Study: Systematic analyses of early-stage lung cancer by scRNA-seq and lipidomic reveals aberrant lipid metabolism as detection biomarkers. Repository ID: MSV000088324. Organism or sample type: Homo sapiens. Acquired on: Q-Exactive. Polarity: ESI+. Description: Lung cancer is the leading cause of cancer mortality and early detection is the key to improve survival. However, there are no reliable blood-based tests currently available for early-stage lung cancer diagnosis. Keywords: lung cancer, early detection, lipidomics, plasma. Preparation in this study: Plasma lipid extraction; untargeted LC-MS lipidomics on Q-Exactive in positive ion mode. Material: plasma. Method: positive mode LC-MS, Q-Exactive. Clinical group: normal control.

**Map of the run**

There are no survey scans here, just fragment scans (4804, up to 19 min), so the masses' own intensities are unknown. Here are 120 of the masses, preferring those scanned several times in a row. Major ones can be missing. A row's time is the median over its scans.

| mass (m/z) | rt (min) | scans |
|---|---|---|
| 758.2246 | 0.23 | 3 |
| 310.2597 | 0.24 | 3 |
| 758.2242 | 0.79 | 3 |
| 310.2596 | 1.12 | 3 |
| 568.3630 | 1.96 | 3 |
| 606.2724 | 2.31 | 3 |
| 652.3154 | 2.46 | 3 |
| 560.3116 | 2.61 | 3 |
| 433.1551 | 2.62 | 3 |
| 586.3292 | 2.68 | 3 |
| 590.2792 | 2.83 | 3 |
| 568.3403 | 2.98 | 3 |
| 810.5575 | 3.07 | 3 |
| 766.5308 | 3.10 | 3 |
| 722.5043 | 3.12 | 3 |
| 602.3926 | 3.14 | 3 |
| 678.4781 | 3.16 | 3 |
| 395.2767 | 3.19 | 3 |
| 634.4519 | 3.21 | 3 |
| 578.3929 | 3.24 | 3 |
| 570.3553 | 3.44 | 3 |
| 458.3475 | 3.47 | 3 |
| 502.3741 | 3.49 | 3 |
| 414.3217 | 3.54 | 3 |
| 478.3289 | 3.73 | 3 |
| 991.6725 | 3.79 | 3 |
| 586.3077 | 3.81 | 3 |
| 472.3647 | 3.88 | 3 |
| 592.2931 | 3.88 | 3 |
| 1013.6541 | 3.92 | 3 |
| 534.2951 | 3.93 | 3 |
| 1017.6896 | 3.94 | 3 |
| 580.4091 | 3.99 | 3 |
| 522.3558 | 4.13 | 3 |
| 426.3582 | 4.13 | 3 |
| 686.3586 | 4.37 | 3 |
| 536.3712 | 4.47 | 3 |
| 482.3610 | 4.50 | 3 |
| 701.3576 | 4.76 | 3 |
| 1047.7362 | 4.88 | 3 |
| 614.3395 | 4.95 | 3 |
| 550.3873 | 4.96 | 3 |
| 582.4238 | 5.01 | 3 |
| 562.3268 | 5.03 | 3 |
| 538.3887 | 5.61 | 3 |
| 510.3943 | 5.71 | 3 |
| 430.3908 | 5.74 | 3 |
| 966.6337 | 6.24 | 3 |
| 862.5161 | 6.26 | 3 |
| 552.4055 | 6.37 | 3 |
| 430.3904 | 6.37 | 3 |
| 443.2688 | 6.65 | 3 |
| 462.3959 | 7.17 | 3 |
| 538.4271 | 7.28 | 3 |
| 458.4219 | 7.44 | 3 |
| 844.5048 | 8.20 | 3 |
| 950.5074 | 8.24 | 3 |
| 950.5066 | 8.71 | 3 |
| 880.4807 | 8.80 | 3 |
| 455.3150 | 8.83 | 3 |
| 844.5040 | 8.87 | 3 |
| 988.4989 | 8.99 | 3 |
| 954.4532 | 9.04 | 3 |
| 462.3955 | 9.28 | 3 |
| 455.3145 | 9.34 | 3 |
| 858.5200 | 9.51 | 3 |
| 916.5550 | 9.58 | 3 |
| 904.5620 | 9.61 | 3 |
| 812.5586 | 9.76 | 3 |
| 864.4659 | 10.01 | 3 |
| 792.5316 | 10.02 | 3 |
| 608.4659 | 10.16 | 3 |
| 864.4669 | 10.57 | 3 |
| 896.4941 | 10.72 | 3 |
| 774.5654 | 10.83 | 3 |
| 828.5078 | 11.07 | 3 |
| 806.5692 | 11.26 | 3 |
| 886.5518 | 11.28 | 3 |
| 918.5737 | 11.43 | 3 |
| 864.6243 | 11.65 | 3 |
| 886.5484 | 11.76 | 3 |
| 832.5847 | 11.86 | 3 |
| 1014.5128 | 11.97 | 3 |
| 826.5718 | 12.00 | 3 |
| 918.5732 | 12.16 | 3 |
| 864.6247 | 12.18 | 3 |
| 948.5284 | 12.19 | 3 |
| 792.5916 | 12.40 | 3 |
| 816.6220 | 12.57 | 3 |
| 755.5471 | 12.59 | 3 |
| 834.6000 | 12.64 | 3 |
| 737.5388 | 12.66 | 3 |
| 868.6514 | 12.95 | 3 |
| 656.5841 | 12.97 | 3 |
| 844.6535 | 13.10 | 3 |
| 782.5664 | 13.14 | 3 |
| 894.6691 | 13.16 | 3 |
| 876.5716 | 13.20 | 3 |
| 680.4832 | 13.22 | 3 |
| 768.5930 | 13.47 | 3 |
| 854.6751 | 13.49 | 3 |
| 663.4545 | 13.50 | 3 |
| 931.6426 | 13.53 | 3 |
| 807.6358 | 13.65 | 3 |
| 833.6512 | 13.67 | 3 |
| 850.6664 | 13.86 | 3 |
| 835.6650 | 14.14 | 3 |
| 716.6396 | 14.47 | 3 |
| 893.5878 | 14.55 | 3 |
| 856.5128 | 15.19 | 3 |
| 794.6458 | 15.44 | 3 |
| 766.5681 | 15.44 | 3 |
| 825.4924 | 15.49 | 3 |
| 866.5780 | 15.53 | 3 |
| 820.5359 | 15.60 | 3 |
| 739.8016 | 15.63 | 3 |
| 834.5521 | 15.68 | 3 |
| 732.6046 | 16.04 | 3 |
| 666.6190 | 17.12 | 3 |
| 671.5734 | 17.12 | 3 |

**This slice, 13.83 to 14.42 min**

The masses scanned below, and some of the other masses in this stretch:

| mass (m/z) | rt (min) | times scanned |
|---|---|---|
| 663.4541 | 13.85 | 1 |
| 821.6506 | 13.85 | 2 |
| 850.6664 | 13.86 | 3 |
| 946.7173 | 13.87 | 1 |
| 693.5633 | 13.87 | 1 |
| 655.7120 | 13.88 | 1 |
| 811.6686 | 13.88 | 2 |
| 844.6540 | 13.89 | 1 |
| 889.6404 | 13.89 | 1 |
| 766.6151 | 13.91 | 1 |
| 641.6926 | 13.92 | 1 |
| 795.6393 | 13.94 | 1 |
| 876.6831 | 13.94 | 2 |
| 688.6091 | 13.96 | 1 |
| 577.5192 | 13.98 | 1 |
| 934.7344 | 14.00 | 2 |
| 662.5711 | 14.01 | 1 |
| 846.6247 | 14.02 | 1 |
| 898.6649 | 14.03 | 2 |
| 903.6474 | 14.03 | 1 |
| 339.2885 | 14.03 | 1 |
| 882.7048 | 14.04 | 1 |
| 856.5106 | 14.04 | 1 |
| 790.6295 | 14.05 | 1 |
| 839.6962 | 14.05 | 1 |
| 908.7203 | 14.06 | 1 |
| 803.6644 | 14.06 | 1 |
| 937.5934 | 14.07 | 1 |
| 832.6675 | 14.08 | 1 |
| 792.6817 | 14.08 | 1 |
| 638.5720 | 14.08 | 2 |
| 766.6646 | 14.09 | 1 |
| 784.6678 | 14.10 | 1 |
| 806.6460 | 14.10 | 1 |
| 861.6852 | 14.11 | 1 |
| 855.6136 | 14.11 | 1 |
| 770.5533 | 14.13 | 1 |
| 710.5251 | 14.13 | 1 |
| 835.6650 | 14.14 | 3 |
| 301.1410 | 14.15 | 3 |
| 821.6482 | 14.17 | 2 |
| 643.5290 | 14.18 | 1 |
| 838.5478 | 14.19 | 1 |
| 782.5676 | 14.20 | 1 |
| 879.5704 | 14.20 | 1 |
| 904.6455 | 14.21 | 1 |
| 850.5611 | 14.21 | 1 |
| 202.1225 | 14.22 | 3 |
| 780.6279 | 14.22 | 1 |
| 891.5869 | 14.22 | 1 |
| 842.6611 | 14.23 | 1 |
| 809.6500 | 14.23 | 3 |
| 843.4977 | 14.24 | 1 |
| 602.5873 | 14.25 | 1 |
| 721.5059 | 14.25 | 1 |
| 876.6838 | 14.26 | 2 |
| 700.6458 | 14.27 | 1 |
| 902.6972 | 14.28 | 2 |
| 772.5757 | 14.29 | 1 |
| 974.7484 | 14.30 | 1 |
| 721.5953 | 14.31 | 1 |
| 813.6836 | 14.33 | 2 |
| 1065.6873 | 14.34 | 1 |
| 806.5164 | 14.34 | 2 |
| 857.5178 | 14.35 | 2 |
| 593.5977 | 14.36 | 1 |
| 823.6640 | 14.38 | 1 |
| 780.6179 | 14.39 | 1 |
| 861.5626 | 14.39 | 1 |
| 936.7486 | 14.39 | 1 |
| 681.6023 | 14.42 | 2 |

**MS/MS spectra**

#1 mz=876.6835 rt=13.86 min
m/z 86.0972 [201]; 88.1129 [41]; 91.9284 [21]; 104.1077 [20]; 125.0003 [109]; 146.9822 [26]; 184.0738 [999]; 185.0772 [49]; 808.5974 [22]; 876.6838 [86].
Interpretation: Lipid PC O-44:6 (C52H94NO7P, [M+H]+); chains and positions are not fixed. (p = 0.98).
Annotated peaks: 876.6838 C52H95NO7P+ (precursor) | 125.0003 C2H6O4P+ | 88.1129 C5H14N+ | 86.0972 C5H12N+

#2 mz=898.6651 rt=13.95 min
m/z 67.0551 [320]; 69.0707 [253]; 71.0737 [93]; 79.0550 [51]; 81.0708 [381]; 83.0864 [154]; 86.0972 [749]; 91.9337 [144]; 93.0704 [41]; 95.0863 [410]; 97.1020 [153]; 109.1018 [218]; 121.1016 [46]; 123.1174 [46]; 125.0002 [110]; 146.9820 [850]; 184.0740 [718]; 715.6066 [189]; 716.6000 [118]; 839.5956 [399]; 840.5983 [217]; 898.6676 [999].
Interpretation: Elutes with scan 1, and together they fit one molecule, C52H94NO7P, as [M+H]+ there and [M+Na]+ here. From this scan alone: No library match. No confident formula. Precursor loses C3H9N to 839.5956. By mass alone: 109.1018 C8H13+, 97.1020 C7H13+, 95.0863 C7H11+, 86.0972 C5H12N+, 83.0864 C6H11+, 81.0708 C6H9+, 79.0550 C6H7+, 69.0707 C5H9+, 67.0551 C5H7+.

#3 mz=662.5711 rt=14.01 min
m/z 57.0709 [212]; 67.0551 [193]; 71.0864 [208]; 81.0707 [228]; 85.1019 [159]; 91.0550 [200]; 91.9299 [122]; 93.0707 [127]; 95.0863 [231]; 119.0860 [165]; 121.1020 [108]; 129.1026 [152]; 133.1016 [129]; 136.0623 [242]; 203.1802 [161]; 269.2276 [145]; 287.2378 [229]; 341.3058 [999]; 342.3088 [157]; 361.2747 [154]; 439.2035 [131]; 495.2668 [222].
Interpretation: Best ion formula, uncertain: C41H76NO5+. (p = 0.80). Likely class: Glycerolipids.
Annotated peaks: 361.2747 C23H37O3+ | 341.3058 C21H41O3+ | 287.2378 C20H31O+ | 269.2276 C20H29+ | 203.1802 C15H23+ | 133.1016 C10H13+ | 121.1020 C9H13+ | 119.0860 C9H11+ | 95.0863 C7H11+ | 93.0707 C7H9+ | 91.0550 C7H7+ | 85.1019 C6H13+ | 81.0707 C6H9+ | 71.0864 C5H11+ | 67.0551 C5H7+ | 57.0709 C4H9+

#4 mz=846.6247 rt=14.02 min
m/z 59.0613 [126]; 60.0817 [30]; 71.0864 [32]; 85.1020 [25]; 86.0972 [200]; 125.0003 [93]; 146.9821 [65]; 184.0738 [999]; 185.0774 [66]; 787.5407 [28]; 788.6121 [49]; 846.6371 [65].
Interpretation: Probably PS 40:1, C46H88NO10P, as [M+H]+. This scan alone may not settle the call. (p = 0.71).
Annotated peaks: 125.0003 C2H6O4P+ | 86.0972 C5H12N+

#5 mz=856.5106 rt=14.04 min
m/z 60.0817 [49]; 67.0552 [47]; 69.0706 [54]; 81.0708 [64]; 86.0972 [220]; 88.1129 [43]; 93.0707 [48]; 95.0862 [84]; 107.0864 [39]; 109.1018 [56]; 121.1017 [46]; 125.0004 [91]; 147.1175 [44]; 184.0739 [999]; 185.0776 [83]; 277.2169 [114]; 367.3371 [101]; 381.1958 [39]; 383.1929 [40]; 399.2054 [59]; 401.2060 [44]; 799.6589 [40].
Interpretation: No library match. No confident formula. By mass alone: 109.1018 C8H13+, 95.0862 C7H11+, 86.0972 C5H12N+, 81.0708 C6H9+, 69.0706 C5H9+.

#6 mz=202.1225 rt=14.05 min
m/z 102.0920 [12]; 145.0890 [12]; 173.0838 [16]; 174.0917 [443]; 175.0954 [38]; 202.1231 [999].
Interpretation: Tentatively 6-ethoxy-2,4-dimethylquinoline, CCOc1ccc2nc(C)cc(C)c2c1 (C13H15NO, [M+H]+). (p = 0.66).
Chance of each structure for C13H15NO [M+H]+: 6-ethoxy-2,4-dimethylquinoline, CCOc1ccc2nc(C)cc(C)c2c1 66% | none of these 34%
Annotated peaks: 202.1231 C13H16NO+ (precursor) | 174.0917 C11H12NO+ (loss of C2H4)

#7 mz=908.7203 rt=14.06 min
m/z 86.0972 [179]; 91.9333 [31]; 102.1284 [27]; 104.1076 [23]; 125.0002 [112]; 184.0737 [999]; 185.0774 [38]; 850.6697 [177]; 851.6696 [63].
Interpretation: Best ion formula, uncertain: C53H99NO8P+.
Annotated peaks: 850.6697 C50H93NO7P+ (loss of C3H6O) | 125.0002 C2H6O4P+ | 86.0972 C5H12N+

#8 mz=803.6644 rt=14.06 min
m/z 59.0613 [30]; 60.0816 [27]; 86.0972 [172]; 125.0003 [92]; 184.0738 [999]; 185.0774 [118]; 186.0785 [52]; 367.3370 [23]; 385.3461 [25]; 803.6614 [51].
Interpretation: Best ion formula, uncertain: C45H92N2O7P+. This scan alone may not settle the call. (p = 0.52).
Annotated peaks: 803.6614 C45H92N2O7P+ (precursor) | 86.0972 C5H12N+

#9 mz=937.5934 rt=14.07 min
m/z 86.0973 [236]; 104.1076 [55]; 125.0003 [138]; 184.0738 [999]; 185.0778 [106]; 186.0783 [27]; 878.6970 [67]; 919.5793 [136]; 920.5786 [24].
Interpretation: Best ion formula, uncertain: C50H86N2O12P+. (p = 0.61). Likely class: Glycerophospholipids.
Annotated peaks: 919.5793 C50H84N2O11P+ (loss of H2O) | 104.1076 C5H14NO+ | 86.0973 C5H12N+

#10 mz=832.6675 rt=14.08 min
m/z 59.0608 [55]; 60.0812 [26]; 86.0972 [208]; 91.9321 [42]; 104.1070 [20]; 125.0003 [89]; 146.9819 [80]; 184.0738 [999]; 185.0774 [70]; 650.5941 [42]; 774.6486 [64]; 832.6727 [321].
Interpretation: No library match. No confident formula. By mass alone: 86.0972 C5H12N+, 59.0608 C2H7N2+.

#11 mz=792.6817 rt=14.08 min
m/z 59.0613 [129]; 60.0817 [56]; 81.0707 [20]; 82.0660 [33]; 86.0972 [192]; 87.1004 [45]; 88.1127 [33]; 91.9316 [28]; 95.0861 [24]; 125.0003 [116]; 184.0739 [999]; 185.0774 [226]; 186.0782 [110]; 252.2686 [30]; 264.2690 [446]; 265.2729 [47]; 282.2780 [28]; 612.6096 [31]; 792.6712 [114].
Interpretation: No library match. No confident formula. By mass alone: 86.0972 C5H12N+, 60.0817 C3H10N+, 59.0613 C2H7N2+.

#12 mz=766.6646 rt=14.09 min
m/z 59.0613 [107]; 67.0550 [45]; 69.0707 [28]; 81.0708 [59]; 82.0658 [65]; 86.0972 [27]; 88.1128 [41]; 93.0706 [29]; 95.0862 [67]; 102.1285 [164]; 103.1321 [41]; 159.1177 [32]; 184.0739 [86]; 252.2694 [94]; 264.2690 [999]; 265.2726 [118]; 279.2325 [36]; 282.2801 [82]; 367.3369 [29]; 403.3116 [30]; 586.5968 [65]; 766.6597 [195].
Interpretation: Probably HexCer 40:1;O2, C46H89NO8, as [M+H-H2O]+. (p = 0.81).
Annotated peaks: 766.6597 C46H88NO7+ (precursor) | 586.5968 C40H76NO+ | 282.2801 C18H36NO+ | 264.2690 C18H34N+ | 252.2694 C17H34N+ | 102.1285 C6H16N+ | 95.0862 C7H11+ | 88.1128 C5H14N+ | 82.0658 C5H8N+ | 81.0708 C6H9+ | 67.0550 C5H7+

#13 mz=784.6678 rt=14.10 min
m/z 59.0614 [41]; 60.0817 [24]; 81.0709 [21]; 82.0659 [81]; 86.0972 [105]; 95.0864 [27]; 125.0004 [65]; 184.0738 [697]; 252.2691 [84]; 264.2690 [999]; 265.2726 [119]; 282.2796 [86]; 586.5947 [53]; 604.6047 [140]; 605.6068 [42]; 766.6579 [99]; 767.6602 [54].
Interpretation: Fragments are those of a hexosylceramide. Mass fits HexCer 18:1;O2/22:0, C46H89NO8, as [M+H]+.
Annotated peaks: 766.6579 C46H88NO7+ (loss of H2O) | 604.6047 C40H78NO2+ | 586.5947 C40H76NO+ | 282.2796 C18H36NO+ | 264.2690 C18H34N+ | 252.2691 C17H34N+ | 82.0659 C5H8N+

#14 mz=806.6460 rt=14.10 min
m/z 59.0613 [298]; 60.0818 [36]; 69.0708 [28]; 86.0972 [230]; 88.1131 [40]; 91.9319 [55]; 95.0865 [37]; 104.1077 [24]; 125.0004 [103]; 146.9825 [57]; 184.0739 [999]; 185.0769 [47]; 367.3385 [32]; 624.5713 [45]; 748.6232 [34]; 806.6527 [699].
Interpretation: Comes out with scan 13, and together they fit one molecule, C46H89NO8, as [M+H]+ there and [M+Na]+ here. Without that clue: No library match. No confident formula. By mass alone: 86.0972 C5H12N+, 59.0613 C2H7N2+.

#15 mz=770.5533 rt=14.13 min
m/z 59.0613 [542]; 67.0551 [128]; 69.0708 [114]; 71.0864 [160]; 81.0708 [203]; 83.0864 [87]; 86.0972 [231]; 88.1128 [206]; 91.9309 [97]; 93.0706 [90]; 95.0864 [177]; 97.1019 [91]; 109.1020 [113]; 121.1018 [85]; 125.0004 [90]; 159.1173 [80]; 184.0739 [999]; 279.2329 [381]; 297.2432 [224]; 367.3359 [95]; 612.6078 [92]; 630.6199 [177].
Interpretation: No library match. No confident formula. By mass alone: 121.1018 C9H13+, 109.1020 C8H13+, 97.1019 C7H13+, 95.0864 C7H11+, 93.0706 C7H9+, 88.1128 C5H14N+, 86.0972 C5H12N+, 83.0864 C6H11+, 81.0708 C6H9+, 71.0864 C5H11+, 69.0708 C5H9+, 67.0551 C5H7+, 59.0613 C2H7N2+.

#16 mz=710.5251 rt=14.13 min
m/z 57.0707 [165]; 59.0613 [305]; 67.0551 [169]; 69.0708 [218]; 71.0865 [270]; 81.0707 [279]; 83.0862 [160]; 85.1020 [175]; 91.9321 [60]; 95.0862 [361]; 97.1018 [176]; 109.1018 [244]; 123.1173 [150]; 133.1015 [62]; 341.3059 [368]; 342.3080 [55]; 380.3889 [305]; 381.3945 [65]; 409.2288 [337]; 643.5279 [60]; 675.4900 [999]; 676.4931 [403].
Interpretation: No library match. No confident formula. Precursor loses H2O + NH3 to 675.4900. By mass alone: 109.1018 C8H13+, 97.1018 C7H13+, 95.0862 C7H11+, 85.1020 C6H13+, 83.0862 C6H11+, 81.0707 C6H9+, 71.0865 C5H11+, 69.0708 C5H9+, 67.0551 C5H7+, 59.0613 C2H7N2+, 57.0707 C4H9+.

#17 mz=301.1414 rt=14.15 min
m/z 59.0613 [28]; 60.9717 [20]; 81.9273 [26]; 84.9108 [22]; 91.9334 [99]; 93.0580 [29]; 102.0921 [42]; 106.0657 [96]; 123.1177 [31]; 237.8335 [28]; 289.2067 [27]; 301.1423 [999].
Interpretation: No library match. No confident formula. By mass alone: 123.1177 C9H15+, 106.0657 C7H8N+, 59.0613 C2H7N2+.

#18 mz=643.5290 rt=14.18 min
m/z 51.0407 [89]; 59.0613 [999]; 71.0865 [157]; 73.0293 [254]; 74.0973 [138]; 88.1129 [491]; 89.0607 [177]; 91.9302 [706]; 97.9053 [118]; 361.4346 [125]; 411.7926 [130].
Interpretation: Best ion formula, uncertain: C39H72NaO5+. Another ion of the same compound would help confirm this.

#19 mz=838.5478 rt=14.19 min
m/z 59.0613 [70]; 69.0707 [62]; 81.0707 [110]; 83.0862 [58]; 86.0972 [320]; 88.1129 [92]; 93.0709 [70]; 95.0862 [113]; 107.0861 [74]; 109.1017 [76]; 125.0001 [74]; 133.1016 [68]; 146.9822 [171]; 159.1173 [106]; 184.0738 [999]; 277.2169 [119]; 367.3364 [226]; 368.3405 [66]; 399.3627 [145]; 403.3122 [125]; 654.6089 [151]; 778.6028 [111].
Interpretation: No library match. No confident formula. By mass alone: 95.0862 C7H11+, 93.0709 C7H9+, 88.1129 C5H14N+, 86.0972 C5H12N+, 83.0862 C6H11+, 81.0707 C6H9+, 69.0707 C5H9+, 59.0613 C2H7N2+.

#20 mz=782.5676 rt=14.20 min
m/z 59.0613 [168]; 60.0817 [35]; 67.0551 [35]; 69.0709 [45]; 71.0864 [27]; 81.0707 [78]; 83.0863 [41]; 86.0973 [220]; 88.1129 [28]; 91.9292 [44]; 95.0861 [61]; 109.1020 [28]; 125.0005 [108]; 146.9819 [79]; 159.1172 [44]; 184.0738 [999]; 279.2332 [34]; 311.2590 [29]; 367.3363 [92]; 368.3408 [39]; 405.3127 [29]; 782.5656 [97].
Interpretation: Best ion formula, uncertain: C44H81NO8P+. (p = 0.67). Likely class: Glycerophospholipids.
Annotated peaks: 782.5656 C44H81NO8P+ (precursor) | 367.3363 C27H43+ | 159.1172 C12H15+ | 125.0005 C2H6O4P+ | 95.0861 C7H11+ | 86.0973 C5H12N+ | 83.0863 C6H11+ | 81.0707 C6H9+ | 69.0709 C5H9+

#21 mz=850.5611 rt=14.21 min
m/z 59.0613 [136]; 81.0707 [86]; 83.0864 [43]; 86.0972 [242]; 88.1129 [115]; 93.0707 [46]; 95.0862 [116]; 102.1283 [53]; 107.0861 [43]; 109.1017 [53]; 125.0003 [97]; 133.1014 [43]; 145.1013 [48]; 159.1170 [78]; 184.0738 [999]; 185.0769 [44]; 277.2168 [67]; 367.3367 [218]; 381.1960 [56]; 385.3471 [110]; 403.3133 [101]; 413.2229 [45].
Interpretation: Best ion formula, uncertain: C45H82NNaO10P+. Another ion of the same compound would help confirm this. (p = 0.67).
Annotated peaks: 159.1170 C12H15+ | 145.1013 C11H13+ | 133.1014 C10H13+ | 109.1017 C8H13+ | 107.0861 C8H11+ | 102.1283 C6H16N+ | 95.0862 C7H11+ | 93.0707 C7H9+ | 88.1129 C5H14N+ | 86.0972 C5H12N+ | 83.0864 C6H11+ | 81.0707 C6H9+

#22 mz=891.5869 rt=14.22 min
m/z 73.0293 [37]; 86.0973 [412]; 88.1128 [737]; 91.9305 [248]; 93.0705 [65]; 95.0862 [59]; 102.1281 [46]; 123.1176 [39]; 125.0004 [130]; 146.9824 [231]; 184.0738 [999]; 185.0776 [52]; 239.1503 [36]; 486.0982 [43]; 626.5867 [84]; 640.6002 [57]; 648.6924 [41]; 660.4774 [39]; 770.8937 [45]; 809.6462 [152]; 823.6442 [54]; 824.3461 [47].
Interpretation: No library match. No confident formula. By mass alone: 95.0862 C7H11+, 93.0705 C7H9+, 88.1128 C5H14N+, 86.0973 C5H12N+.

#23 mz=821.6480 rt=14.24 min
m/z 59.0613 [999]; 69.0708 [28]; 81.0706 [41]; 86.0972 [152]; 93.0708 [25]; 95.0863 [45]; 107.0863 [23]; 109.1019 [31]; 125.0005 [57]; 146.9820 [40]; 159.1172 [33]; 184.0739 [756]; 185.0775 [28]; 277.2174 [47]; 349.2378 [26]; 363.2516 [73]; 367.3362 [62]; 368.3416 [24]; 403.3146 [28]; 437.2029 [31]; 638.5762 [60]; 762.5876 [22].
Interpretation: Likely formula C46H91N2O6P ([M+Na]+, ion C46H91N2NaO6P+). This scan alone may not settle the call. (p = 0.80).
Annotated peaks: 95.0863 C7H11+ | 86.0972 C5H12N+ | 81.0706 C6H9+ | 59.0613 C2H7N2+

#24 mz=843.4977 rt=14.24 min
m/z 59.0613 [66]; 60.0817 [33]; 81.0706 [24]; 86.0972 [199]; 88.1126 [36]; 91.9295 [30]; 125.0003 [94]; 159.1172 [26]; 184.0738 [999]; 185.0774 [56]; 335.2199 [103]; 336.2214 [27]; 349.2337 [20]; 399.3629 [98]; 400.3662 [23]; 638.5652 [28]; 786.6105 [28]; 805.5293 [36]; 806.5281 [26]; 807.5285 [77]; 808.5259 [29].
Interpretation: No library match. No confident formula. By mass alone: 86.0972 C5H12N+, 59.0613 C2H7N2+.

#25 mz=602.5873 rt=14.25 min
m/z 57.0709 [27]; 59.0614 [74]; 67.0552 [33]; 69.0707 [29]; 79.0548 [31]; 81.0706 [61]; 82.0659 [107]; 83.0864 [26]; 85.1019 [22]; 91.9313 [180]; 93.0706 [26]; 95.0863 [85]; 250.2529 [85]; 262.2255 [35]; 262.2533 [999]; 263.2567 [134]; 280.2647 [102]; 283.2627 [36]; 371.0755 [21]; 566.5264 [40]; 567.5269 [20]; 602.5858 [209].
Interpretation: A weak lead: Cer 40:2;O2, C40H77NO3, [M+H-H2O]+. (p = 0.63).
Annotated peaks: 602.5858 C40H76NO2+ (precursor) | 280.2647 C18H34NO+ | 262.2533 C18H32N+ | 250.2529 C17H32N+ | 95.0863 C7H11+ | 82.0659 C5H8N+ | 81.0706 C6H9+

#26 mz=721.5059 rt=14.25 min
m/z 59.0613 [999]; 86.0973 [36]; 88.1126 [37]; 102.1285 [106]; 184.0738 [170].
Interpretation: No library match. No confident formula. By mass alone: 102.1285 C6H16N+, 59.0613 C2H7N2+.

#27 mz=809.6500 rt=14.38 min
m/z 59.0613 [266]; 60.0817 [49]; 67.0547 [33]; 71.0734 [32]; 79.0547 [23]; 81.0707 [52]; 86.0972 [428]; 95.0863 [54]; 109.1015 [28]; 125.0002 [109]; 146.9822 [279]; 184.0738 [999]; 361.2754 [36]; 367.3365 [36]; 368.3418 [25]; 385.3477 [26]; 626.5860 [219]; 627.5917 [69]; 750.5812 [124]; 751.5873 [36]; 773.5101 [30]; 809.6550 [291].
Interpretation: Best ion formula, uncertain: C45H91N2NaO6P+. (p = 0.58).
Annotated peaks: 809.6550 C45H91N2NaO6P+ (precursor) | 750.5812 C42H82NNaO6P+ (loss of C3H9N) | 95.0863 C7H11+ | 86.0972 C5H12N+ | 81.0707 C6H9+ | 60.0817 C3H10N+ | 59.0613 C2H7N2+

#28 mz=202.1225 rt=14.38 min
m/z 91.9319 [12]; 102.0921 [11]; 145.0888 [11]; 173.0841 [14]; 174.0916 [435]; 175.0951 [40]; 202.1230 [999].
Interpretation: Tentatively 6-ethoxy-2,4-dimethylquinoline, CCOc1ccc2nc(C)cc(C)c2c1 (C13H15NO, [M+H]+). (p = 0.66).
Chance of each structure for C13H15NO [M+H]+: 6-ethoxy-2,4-dimethylquinoline, CCOc1ccc2nc(C)cc(C)c2c1 66% | none of these 34%
Annotated peaks: 202.1230 C13H16NO+ (precursor) | 174.0916 C11H12NO+ (loss of C2H4)

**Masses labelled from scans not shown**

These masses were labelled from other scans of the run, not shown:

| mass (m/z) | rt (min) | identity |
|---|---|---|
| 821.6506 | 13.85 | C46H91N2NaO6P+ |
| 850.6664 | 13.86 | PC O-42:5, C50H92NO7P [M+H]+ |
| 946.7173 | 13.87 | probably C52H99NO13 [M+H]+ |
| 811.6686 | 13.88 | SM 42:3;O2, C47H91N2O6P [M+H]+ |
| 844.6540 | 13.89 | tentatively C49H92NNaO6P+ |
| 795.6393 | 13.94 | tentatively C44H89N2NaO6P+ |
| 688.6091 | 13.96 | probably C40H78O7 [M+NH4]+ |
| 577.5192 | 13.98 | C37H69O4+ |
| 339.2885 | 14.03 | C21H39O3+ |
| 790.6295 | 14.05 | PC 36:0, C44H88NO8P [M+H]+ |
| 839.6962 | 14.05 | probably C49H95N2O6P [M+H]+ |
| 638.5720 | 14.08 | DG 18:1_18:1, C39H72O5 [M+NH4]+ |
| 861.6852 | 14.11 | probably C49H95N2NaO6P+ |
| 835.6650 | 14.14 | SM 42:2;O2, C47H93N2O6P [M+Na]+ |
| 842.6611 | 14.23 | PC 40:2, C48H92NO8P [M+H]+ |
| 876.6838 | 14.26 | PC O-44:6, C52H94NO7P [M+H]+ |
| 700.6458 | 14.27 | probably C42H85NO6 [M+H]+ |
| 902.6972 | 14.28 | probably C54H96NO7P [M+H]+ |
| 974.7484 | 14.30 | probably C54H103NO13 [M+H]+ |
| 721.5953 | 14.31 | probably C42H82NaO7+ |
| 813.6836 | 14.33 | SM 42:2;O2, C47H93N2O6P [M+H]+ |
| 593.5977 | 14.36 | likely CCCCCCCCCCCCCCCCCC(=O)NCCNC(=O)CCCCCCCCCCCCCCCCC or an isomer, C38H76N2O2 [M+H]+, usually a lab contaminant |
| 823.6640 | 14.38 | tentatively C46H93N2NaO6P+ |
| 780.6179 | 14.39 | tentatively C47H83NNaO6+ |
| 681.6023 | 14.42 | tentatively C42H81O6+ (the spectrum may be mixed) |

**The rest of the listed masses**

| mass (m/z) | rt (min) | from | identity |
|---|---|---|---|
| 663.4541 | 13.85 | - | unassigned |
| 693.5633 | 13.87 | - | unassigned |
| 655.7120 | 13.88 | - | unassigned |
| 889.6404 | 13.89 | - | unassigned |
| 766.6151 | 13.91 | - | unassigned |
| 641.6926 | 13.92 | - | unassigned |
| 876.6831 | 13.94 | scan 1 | PC O-44:6, C52H94NO7P [M+H]+ |
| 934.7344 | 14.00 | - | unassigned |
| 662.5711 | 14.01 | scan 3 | tentatively C41H76NO5+ |
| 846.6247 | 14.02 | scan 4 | likely PS 40:1, C46H88NO10P [M+H]+ |
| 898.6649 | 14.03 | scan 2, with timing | probably [M+Na]+ of the molecule that gives 876.6831 (PC O-44:6) |
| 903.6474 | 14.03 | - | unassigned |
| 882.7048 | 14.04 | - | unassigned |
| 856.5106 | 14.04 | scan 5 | unassigned |
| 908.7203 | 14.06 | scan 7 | tentatively C53H99NO8P+ |
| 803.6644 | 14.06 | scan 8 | tentatively C45H92N2O7P+ |
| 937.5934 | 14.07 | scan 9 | tentatively C50H86N2O12P+ |
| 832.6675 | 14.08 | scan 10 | unassigned |
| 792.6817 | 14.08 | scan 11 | unassigned |
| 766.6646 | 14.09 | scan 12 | likely HexCer 40:1;O2, C46H89NO8 [M+H-H2O]+ |
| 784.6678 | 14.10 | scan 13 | HexCer 18:1;O2/22:0, C46H89NO8 [M+H]+ |
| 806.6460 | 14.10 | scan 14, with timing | probably [M+Na]+ of the molecule that gives 784.6678 (HexCer 18:1;O2/22:0) |
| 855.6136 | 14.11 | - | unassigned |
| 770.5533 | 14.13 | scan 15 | unassigned |
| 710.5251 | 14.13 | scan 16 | unassigned |
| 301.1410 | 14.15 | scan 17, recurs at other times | unassigned (perhaps background, or a peak's tail) |
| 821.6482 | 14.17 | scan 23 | probably C46H91N2O6P [M+Na]+ |
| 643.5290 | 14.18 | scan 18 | tentatively C39H72NaO5+ |
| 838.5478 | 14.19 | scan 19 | unassigned |
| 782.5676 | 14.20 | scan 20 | tentatively C44H81NO8P+ |
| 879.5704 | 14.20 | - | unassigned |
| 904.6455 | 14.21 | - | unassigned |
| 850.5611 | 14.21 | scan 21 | tentatively C45H82NNaO10P+ |
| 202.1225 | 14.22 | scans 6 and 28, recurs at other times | tentatively 6-ethoxy-2,4-dimethylquinoline, C13H15NO [M+H]+ (perhaps background, or a peak's tail) |
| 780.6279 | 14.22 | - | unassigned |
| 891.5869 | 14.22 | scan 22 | unassigned |
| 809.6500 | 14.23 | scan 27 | tentatively C45H91N2NaO6P+ |
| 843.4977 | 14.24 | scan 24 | unassigned |
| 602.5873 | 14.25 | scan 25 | tentatively Cer 40:2;O2, C40H77NO3 [M+H-H2O]+ |
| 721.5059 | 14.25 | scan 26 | unassigned |
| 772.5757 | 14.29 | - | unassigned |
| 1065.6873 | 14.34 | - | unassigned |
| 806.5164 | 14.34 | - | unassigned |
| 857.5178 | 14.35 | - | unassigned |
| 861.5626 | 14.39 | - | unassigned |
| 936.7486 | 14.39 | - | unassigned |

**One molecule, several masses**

- At 13.94 min, 2 masses probably come from one molecule, PC O-44:6 (C52H94NO7P): 876.6831 [M+H]+ and 898.6649 [M+Na]+.
- At 14.10 min, 2 masses probably come from one molecule, HexCer 18:1;O2/22:0 (C46H89NO8): 784.6678 [M+H]+ and 806.6460 [M+Na]+.